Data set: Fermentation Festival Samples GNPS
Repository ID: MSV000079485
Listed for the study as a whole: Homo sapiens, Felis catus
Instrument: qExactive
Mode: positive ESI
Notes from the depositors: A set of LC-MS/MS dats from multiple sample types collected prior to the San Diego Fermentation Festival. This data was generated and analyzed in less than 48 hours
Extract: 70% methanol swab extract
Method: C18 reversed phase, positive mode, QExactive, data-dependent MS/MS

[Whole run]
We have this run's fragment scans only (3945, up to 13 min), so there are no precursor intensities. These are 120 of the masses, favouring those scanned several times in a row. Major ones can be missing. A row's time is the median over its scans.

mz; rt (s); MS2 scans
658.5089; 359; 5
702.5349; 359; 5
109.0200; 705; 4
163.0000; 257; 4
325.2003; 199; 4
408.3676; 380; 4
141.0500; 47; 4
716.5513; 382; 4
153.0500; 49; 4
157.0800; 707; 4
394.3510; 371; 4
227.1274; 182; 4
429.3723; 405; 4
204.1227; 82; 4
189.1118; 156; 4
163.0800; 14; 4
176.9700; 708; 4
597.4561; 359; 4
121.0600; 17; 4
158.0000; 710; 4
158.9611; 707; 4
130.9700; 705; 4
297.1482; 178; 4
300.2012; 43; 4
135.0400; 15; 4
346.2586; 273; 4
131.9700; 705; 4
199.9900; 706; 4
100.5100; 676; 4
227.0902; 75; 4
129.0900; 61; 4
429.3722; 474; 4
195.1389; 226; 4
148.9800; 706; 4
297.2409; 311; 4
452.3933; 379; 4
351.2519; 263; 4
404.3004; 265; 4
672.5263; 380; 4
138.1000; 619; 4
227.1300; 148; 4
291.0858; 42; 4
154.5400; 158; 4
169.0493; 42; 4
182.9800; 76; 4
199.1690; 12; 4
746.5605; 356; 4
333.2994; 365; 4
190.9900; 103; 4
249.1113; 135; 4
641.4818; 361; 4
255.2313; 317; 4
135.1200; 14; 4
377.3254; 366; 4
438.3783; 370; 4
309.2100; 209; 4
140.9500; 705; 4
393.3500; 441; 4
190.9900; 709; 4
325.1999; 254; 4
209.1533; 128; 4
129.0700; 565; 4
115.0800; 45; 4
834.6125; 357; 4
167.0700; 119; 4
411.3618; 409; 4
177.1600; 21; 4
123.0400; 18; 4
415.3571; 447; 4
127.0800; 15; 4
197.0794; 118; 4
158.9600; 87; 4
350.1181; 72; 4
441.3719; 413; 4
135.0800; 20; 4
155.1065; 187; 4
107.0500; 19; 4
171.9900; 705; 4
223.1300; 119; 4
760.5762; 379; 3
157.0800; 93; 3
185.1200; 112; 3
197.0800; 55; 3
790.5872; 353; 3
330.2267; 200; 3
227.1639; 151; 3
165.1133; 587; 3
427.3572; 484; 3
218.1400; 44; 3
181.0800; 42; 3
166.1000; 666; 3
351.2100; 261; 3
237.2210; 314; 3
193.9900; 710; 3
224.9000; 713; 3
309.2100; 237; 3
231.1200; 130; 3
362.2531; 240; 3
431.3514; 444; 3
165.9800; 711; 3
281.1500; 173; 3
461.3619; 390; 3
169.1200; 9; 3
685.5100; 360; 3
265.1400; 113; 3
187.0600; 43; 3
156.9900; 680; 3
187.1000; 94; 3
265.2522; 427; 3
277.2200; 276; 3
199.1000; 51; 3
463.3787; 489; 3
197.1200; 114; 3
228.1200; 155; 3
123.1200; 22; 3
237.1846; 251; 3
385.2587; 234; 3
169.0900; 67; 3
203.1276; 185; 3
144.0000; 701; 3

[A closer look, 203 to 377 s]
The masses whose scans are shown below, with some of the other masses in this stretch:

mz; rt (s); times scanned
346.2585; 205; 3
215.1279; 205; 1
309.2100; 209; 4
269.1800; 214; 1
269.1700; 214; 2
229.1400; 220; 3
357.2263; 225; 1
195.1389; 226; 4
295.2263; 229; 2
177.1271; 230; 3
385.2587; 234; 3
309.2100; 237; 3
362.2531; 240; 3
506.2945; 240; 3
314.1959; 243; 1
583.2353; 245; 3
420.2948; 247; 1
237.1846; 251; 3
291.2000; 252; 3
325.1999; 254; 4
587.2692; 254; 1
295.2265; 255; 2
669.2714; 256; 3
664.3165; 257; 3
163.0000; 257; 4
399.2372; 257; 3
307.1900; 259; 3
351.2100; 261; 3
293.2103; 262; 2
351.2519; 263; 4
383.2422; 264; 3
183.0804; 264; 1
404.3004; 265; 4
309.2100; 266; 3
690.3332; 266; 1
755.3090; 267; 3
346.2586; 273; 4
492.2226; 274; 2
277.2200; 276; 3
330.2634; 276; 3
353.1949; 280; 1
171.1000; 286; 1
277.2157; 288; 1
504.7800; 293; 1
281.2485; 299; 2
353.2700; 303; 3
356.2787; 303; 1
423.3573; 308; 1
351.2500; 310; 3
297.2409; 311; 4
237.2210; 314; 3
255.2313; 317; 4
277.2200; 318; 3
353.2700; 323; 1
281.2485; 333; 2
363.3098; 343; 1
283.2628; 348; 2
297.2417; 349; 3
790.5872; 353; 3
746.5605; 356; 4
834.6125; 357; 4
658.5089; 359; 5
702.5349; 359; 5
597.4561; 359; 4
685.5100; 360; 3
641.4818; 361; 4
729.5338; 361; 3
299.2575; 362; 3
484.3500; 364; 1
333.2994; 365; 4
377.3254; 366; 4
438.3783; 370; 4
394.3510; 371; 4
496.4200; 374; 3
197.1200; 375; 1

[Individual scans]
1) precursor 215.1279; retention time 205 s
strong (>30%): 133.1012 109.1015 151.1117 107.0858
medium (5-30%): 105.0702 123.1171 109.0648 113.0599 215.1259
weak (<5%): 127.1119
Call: Formula C11H18O4, ion [M+H]+. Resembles 2-Undecenedioic acid (O=C(O)C=CCCCCCCCC(=O)O) but not peak for peak; possibly an isomer.
Peak formulas, by exact mass: m/z 105.0702 C8H9+; m/z 107.0858 C8H11+; m/z 109.0648 C7H9O+; m/z 109.1015 C8H13+; m/z 113.0599 C6H9O2+; m/z 123.1171 C9H15+; m/z 133.1012 C10H13+; m/z 151.1117 C10H15O+; m/z 215.1259 C11H19O4+ precursor

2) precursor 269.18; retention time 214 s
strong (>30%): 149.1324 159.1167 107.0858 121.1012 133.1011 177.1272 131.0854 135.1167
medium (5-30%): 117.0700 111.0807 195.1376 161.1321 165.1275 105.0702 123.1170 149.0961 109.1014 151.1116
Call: Fragments with one fitting formula: 123.1170 C9H15+, 109.1014 C8H13+, 107.0858 C8H11+, 105.0702 C8H9+.

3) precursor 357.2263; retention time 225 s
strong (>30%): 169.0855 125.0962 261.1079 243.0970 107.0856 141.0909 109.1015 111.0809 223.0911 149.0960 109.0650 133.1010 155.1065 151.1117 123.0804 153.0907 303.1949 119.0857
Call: Fragments with one fitting formula: 155.1065 C9H15O2+, 151.1117 C10H15O+, 149.0960 C10H13O+, 141.0909 C8H13O2+, 133.1010 C10H13+, 125.0962 C8H13O+, 123.0804 C8H11O+, 119.0857 C9H11+, 111.0809 C7H11O+, 109.1015 C8H13+, 109.0650 C7H9O+, 107.0856 C8H11+.

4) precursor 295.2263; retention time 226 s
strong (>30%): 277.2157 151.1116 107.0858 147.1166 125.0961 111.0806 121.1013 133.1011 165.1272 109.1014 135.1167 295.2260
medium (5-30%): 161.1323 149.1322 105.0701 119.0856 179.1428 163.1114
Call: Level 3: C18H30O3 | [M+H]+ | FA 18:3;O or isomer.
Peak formulas, by exact mass: m/z 105.0701 C8H9+; m/z 107.0858 C8H11+; m/z 109.1014 C8H13+; m/z 111.0806 C7H11O+; m/z 119.0856 C9H11+; m/z 133.1011 C10H13+; m/z 135.1167 C10H15+; m/z 147.1166 C11H15+; m/z 149.1322 C11H17+; m/z 151.1116 C10H15O+; m/z 161.1323 C12H17+; m/z 163.1114 C11H15O+; m/z 165.1272 C11H17O+; m/z 179.1428 C12H19O+; m/z 277.2157 C18H29O2+; m/z 295.2260 C18H31O3+ precursor

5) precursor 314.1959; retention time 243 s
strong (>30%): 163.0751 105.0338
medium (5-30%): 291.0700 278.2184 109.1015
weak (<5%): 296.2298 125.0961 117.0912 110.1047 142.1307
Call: Fragments with one fitting formula: 109.1015 C8H13+.

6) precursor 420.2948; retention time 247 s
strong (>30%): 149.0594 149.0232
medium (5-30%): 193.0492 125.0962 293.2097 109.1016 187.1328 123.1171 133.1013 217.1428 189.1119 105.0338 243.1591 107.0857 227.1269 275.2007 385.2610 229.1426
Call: Fragments with one fitting formula: 133.1013 C10H13+, 125.0962 C8H13O+, 123.1171 C9H15+, 109.1016 C8H13+, 107.0857 C8H11+.

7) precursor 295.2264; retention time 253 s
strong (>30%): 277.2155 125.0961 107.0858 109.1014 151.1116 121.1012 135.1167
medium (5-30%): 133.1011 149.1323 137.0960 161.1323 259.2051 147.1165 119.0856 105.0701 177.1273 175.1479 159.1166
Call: C18H30O3, [M+H]+: FA 18:3;O or an isomer (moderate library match).
Peak formulas, by exact mass: m/z 105.0701 C8H9+; m/z 107.0858 C8H11+; m/z 109.1014 C8H13+; m/z 119.0856 C9H11+; m/z 133.1011 C10H13+; m/z 135.1167 C10H15+; m/z 137.0960 C9H13O+; m/z 147.1165 C11H15+; m/z 149.1323 C11H17+; m/z 151.1116 C10H15O+; m/z 159.1166 C12H15+; m/z 161.1323 C12H17+; m/z 175.1479 C13H19+; m/z 177.1273 C12H17O+; m/z 259.2051 C18H27O+; m/z 277.2155 C18H29O2+

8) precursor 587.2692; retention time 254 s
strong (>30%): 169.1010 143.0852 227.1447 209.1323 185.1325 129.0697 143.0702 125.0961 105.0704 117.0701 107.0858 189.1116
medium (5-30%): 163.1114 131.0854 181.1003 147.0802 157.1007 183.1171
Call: Fragments with one fitting formula: 169.1010 C13H13+, 157.1007 C12H13+, 143.0852 C11H11+, 143.0702 C7H11O3+, 131.0854 C10H11+, 129.0697 C10H9+, 125.0961 C8H13O+, 117.0701 C9H9+, 107.0858 C8H11+, 105.0704 C8H9+.

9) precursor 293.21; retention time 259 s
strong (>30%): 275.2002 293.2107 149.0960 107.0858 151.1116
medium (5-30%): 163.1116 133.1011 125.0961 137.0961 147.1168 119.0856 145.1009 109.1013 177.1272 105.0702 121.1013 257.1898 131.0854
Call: Formula C18H28O3, ion [M+H]+. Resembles 8-[3-oxo-2-[(E)-pent-2-enyl]cyclopenten-1-yl]octanoic acid (CCC=CCC1=C(CCCCCCCC(=O)O)CCC1=O) but not peak for peak; possibly an isomer.
Peak formulas, by exact mass: m/z 105.0702 C8H9+; m/z 107.0858 C8H11+; m/z 109.1013 C8H13+; m/z 119.0856 C9H11+; m/z 131.0854 C10H11+; m/z 133.1011 C10H13+; m/z 145.1009 C11H13+; m/z 147.1168 C11H15+; m/z 149.0960 C10H13O+; m/z 151.1116 C10H15O+; m/z 163.1116 C11H15O+; m/z 177.1272 C12H17O+; m/z 257.1898 C18H25O+; m/z 275.2002 C18H27O2+; m/z 293.2107 C18H29O3+ precursor

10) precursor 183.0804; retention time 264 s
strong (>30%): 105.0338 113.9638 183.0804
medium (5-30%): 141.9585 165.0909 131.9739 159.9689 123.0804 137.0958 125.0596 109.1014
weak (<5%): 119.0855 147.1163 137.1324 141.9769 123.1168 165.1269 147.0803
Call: Fragments with one fitting formula: 109.1014 C8H13+.

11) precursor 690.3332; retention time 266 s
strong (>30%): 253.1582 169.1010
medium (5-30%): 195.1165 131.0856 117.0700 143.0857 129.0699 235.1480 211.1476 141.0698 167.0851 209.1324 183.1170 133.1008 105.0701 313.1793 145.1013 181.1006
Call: Fragments with one fitting formula: 169.1010 C13H13+, 145.1013 C11H13+, 143.0857 C11H11+, 141.0698 C11H9+, 133.1008 C10H13+, 131.0856 C10H11+, 129.0699 C10H9+, 117.0700 C9H9+, 105.0701 C8H9+.

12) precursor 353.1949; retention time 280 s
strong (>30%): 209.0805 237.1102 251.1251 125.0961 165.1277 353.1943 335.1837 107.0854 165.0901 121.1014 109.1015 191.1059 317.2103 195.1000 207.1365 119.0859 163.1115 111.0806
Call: Fragments with one fitting formula: 165.1277 C11H17O+, 163.1115 C11H15O+, 125.0961 C8H13O+, 119.0859 C9H11+, 111.0806 C7H11O+, 109.1015 C8H13+, 107.0854 C8H11+.

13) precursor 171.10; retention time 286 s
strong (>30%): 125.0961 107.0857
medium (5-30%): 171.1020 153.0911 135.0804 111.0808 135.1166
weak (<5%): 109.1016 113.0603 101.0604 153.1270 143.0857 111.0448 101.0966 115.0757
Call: Fragments with one fitting formula: 125.0961 C8H13O+, 111.0808 C7H11O+, 107.0857 C8H11+.

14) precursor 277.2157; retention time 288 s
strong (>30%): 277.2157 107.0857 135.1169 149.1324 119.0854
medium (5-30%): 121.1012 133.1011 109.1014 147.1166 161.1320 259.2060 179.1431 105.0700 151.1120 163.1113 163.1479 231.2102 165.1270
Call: [M+H]+ of C18H28O2. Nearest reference: FA 18:4; the fit is partial. Double-bond position and branching are not determined.
Peak formulas, by exact mass: m/z 105.0700 C8H9+; m/z 107.0857 C8H11+; m/z 109.1014 C8H13+; m/z 119.0854 C9H11+; m/z 133.1011 C10H13+; m/z 135.1169 C10H15+; m/z 147.1166 C11H15+; m/z 149.1324 C11H17+; m/z 151.1120 C10H15O+; m/z 161.1320 C12H17+; m/z 163.1113 C11H15O+; m/z 163.1479 C12H19+; m/z 179.1431 C12H19O+; m/z 231.2102 C17H27+; m/z 259.2060 C18H27O+; m/z 277.2157 C18H29O2+ precursor

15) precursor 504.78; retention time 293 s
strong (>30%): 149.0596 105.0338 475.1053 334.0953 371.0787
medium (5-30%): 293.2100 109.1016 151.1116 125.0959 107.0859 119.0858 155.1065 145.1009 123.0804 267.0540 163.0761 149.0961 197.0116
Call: Fragments with one fitting formula: 155.1065 C9H15O2+, 151.1116 C10H15O+, 149.0961 C10H13O+, 145.1009 C11H13+, 125.0959 C8H13O+, 123.0804 C8H11O+, 119.0858 C9H11+, 109.1016 C8H13+, 107.0859 C8H11+.

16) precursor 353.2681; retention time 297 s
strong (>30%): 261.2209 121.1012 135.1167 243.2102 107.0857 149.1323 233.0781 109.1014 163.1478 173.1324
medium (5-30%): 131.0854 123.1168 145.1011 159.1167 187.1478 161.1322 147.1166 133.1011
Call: Level 3: C21H36O4 | [M+H]+ | MG 18:3 or isomer.
Peak formulas, by exact mass: m/z 107.0857 C8H11+; m/z 109.1014 C8H13+; m/z 123.1168 C9H15+; m/z 131.0854 C10H11+; m/z 133.1011 C10H13+; m/z 135.1167 C10H15+; m/z 145.1011 C11H13+; m/z 147.1166 C11H15+; m/z 149.1323 C11H17+; m/z 159.1167 C12H15+; m/z 161.1322 C12H17+; m/z 163.1478 C12H19+; m/z 173.1324 C13H17+; m/z 187.1478 C14H19+; m/z 243.2102 C18H27+; m/z 261.2209 C18H29O+

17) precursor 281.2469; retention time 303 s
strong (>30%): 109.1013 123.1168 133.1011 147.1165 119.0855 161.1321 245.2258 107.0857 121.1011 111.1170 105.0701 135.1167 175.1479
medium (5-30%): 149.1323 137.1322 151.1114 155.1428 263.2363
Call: C18H32O2, [M+H]+: FA 18:2 or an isomer (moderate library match).
Peak formulas, by exact mass: m/z 105.0701 C8H9+; m/z 107.0857 C8H11+; m/z 109.1013 C8H13+; m/z 111.1170 C8H15+; m/z 119.0855 C9H11+; m/z 123.1168 C9H15+; m/z 133.1011 C10H13+; m/z 135.1167 C10H15+; m/z 137.1322 C10H17+; m/z 147.1165 C11H15+; m/z 149.1323 C11H17+; m/z 151.1114 C10H15O+; m/z 245.2258 C18H29+; m/z 263.2363 C18H31O+

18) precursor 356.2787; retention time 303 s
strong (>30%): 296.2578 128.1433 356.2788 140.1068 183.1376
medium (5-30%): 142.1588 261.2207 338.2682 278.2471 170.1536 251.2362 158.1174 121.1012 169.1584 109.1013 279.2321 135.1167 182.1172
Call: Formula C18H34O4, ion [M+CH3CN+H]+. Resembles 8-hydroxy-8-(3-octyloxiran-2-yl)octanoic acid (CCCCCCCCC1OC1C(O)CCCCCCC(=O)O) but not peak for peak; possibly an isomer.
Peak formulas, by exact mass: m/z 109.1013 C8H13+; m/z 135.1167 C10H15+; m/z 140.1068 C8H14NO+; m/z 142.1588 C9H20N+; m/z 158.1174 C8H16NO2+; m/z 169.1584 C11H21O+; m/z 182.1172 C10H16NO2+; m/z 183.1376 C11H19O2+; m/z 251.2362 C17H31O+; m/z 261.2207 C18H29O+; m/z 278.2471 C18H32NO+; m/z 279.2321 C18H31O2+; m/z 296.2578 C18H34NO2+; m/z 338.2682 C20H36NO3+; m/z 356.2788 C20H38NO4+ precursor

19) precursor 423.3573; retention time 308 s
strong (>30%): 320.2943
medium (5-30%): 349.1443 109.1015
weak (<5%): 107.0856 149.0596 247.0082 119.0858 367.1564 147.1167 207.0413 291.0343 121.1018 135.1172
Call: Fragments with one fitting formula: 109.1015 C8H13+.

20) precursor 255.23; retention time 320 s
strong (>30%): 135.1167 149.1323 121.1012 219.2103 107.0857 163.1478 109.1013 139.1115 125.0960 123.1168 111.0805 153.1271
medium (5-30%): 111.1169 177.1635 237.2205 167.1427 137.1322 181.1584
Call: Level 3: C16H30O2 | [M+H]+ | FA 16:1 or isomer. Double-bond position and branching are not determined.
Peak formulas, by exact mass: m/z 107.0857 C8H11+; m/z 109.1013 C8H13+; m/z 111.0805 C7H11O+; m/z 111.1169 C8H15+; m/z 123.1168 C9H15+; m/z 125.0960 C8H13O+; m/z 135.1167 C10H15+; m/z 137.1322 C10H17+; m/z 139.1115 C9H15O+; m/z 153.1271 C10H17O+; m/z 167.1427 C11H19O+; m/z 177.1635 C13H21+; m/z 181.1584 C12H21O+

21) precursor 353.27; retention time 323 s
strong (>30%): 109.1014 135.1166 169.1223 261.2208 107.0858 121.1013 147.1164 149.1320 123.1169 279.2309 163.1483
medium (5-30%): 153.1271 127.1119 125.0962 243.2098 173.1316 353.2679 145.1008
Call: C21H36O4, [M+H]+: MG 18:3 or an isomer (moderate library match). The chain is known only by its carbons and double bonds.
Peak formulas, by exact mass: m/z 107.0858 C8H11+; m/z 109.1014 C8H13+; m/z 123.1169 C9H15+; m/z 127.1119 C8H15O+; m/z 135.1166 C10H15+; m/z 145.1008 C11H13+; m/z 147.1164 C11H15+; m/z 149.1320 C11H17+; m/z 153.1271 C10H17O+; m/z 163.1483 C12H19+; m/z 173.1316 C13H17+; m/z 243.2098 C18H27+; m/z 261.2208 C18H29O+; m/z 279.2309 C18H31O2+; m/z 353.2679 C21H37O4+ precursor

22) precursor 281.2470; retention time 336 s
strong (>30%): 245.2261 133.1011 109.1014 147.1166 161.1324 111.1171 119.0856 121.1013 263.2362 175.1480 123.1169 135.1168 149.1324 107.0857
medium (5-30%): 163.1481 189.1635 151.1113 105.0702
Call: Tentative: FA 18:2 (C18H32O2, [M+H]+). Double-bond position and branching are not determined.
Peak formulas, by exact mass: m/z 105.0702 C8H9+; m/z 107.0857 C8H11+; m/z 109.1014 C8H13+; m/z 111.1171 C8H15+; m/z 119.0856 C9H11+; m/z 123.1169 C9H15+; m/z 133.1011 C10H13+; m/z 135.1168 C10H15+; m/z 147.1166 C11H15+; m/z 149.1324 C11H17+; m/z 151.1113 C10H15O+; m/z 163.1481 C12H19+; m/z 245.2261 C18H29+; m/z 263.2362 C18H31O+

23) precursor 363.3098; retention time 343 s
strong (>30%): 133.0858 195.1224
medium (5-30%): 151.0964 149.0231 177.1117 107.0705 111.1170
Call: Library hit: 3,6,9,12-Tetraoxatetracosan-1-ol; C20H42O5; [M+H]+; C(CCCCC)CCCCCCOCCOCCOCCOCCO. Branching and double-bond position are not determined by this spectrum.
Peak formulas, by exact mass: m/z 151.0964 C6H15O4+; m/z 195.1224 C8H19O5+

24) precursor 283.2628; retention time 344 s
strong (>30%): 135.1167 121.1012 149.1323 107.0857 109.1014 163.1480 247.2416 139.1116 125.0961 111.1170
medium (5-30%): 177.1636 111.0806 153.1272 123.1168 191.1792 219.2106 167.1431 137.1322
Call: Tentative: FA 18:1 (C18H34O2, [M+H]+).
Peak formulas, by exact mass: m/z 107.0857 C8H11+; m/z 109.1014 C8H13+; m/z 111.0806 C7H11O+; m/z 111.1170 C8H15+; m/z 123.1168 C9H15+; m/z 125.0961 C8H13O+; m/z 135.1167 C10H15+; m/z 137.1322 C10H17+; m/z 139.1116 C9H15O+; m/z 149.1323 C11H17+; m/z 153.1272 C10H17O+; m/z 167.1431 C11H19O+; m/z 247.2416 C18H31+

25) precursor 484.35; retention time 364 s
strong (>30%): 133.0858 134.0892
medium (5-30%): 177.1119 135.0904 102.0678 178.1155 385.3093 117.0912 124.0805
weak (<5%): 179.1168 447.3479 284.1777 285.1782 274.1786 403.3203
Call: Fragments with one fitting formula: 133.0858 C6H13O3+, 117.0912 C6H13O2+.

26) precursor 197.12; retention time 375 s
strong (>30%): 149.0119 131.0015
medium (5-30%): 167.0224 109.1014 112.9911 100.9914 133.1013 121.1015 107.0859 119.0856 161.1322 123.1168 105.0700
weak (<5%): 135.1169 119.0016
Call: Unassigned.

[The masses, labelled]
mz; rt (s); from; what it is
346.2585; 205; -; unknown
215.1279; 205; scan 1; tentatively 2-Undecenedioic acid or an isomer, C11H18O4 [M+H]+
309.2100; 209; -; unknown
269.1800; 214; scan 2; unknown
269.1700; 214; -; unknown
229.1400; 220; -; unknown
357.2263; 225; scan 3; unknown
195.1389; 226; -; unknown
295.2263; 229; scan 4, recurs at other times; tentatively FA 18:3;O or an isomer, C18H30O3 [M+H]+ (perhaps background, or a peak's tail)
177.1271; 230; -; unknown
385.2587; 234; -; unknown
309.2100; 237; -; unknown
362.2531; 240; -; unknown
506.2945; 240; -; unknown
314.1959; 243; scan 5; unknown
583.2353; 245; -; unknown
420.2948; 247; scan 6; unknown
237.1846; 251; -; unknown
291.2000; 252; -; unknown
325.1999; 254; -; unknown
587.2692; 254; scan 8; unknown
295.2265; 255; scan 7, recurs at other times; tentatively FA 18:3;O or an isomer, C18H30O3 [M+H]+ (perhaps background, or a peak's tail)
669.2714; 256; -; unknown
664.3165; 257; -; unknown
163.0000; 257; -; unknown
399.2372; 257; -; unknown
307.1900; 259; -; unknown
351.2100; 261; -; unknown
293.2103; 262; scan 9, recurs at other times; tentatively 8-[3-oxo-2-[(E)-pent-2-enyl]cyclopenten-1-yl]octanoic acid or an isomer, C18H28O3 [M+H]+ (perhaps background, or a peak's tail)
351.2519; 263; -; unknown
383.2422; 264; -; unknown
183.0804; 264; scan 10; unknown
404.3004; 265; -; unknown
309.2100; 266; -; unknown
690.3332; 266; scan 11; unknown
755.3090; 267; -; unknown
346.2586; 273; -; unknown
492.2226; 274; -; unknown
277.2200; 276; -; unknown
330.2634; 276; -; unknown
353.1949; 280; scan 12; unknown
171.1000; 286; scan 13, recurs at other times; unknown (perhaps background, or a peak's tail)
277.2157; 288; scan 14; tentatively FA 18:4 or an isomer, C18H28O2 [M+H]+
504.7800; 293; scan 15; unknown
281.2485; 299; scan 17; tentatively FA 18:2 or an isomer, C18H32O2 [M+H]+
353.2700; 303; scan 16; tentatively MG 18:3 or an isomer, C21H36O4 [M+H]+
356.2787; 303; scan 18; tentatively 8-hydroxy-8-(3-octyloxiran-2-yl)octanoic acid or an isomer, C18H34O4 [M+CH3CN+H]+
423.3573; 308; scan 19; unknown
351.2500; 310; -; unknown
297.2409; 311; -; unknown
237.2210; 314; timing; probably [M+H-H2O]+ of the molecule that gives 255.2313 (tentatively FA 16:1 or an isomer)
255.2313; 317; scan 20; tentatively FA 16:1 or an isomer, C16H30O2 [M+H]+
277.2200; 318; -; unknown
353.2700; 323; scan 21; tentatively MG 18:3 or an isomer, C21H36O4 [M+H]+
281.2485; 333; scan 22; tentatively FA 18:2 or an isomer, C18H32O2 [M+H]+
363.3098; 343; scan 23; putatively 3,6,9,12-Tetraoxatetracosan-1-ol or an isomer, C20H42O5 [M+H]+, usually a lab contaminant
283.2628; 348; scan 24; tentatively FA 18:1 or an isomer, C18H34O2 [M+H]+
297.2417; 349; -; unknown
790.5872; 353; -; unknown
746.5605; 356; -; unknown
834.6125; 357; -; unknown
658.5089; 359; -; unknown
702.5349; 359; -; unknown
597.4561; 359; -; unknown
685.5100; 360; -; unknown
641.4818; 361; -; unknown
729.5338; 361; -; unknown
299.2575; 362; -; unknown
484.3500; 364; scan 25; unknown
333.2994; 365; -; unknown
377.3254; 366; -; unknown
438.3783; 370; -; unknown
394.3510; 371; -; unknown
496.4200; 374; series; probably an ethoxylated polymer, in a series with steps of C2H4O
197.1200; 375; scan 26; unknown

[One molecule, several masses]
- At 317 s, 2 masses probably come from one molecule, tentatively FA 16:1 or an isomer (C16H30O2): 255.2313 [M+H]+ and 237.2210 [M+H-H2O]+.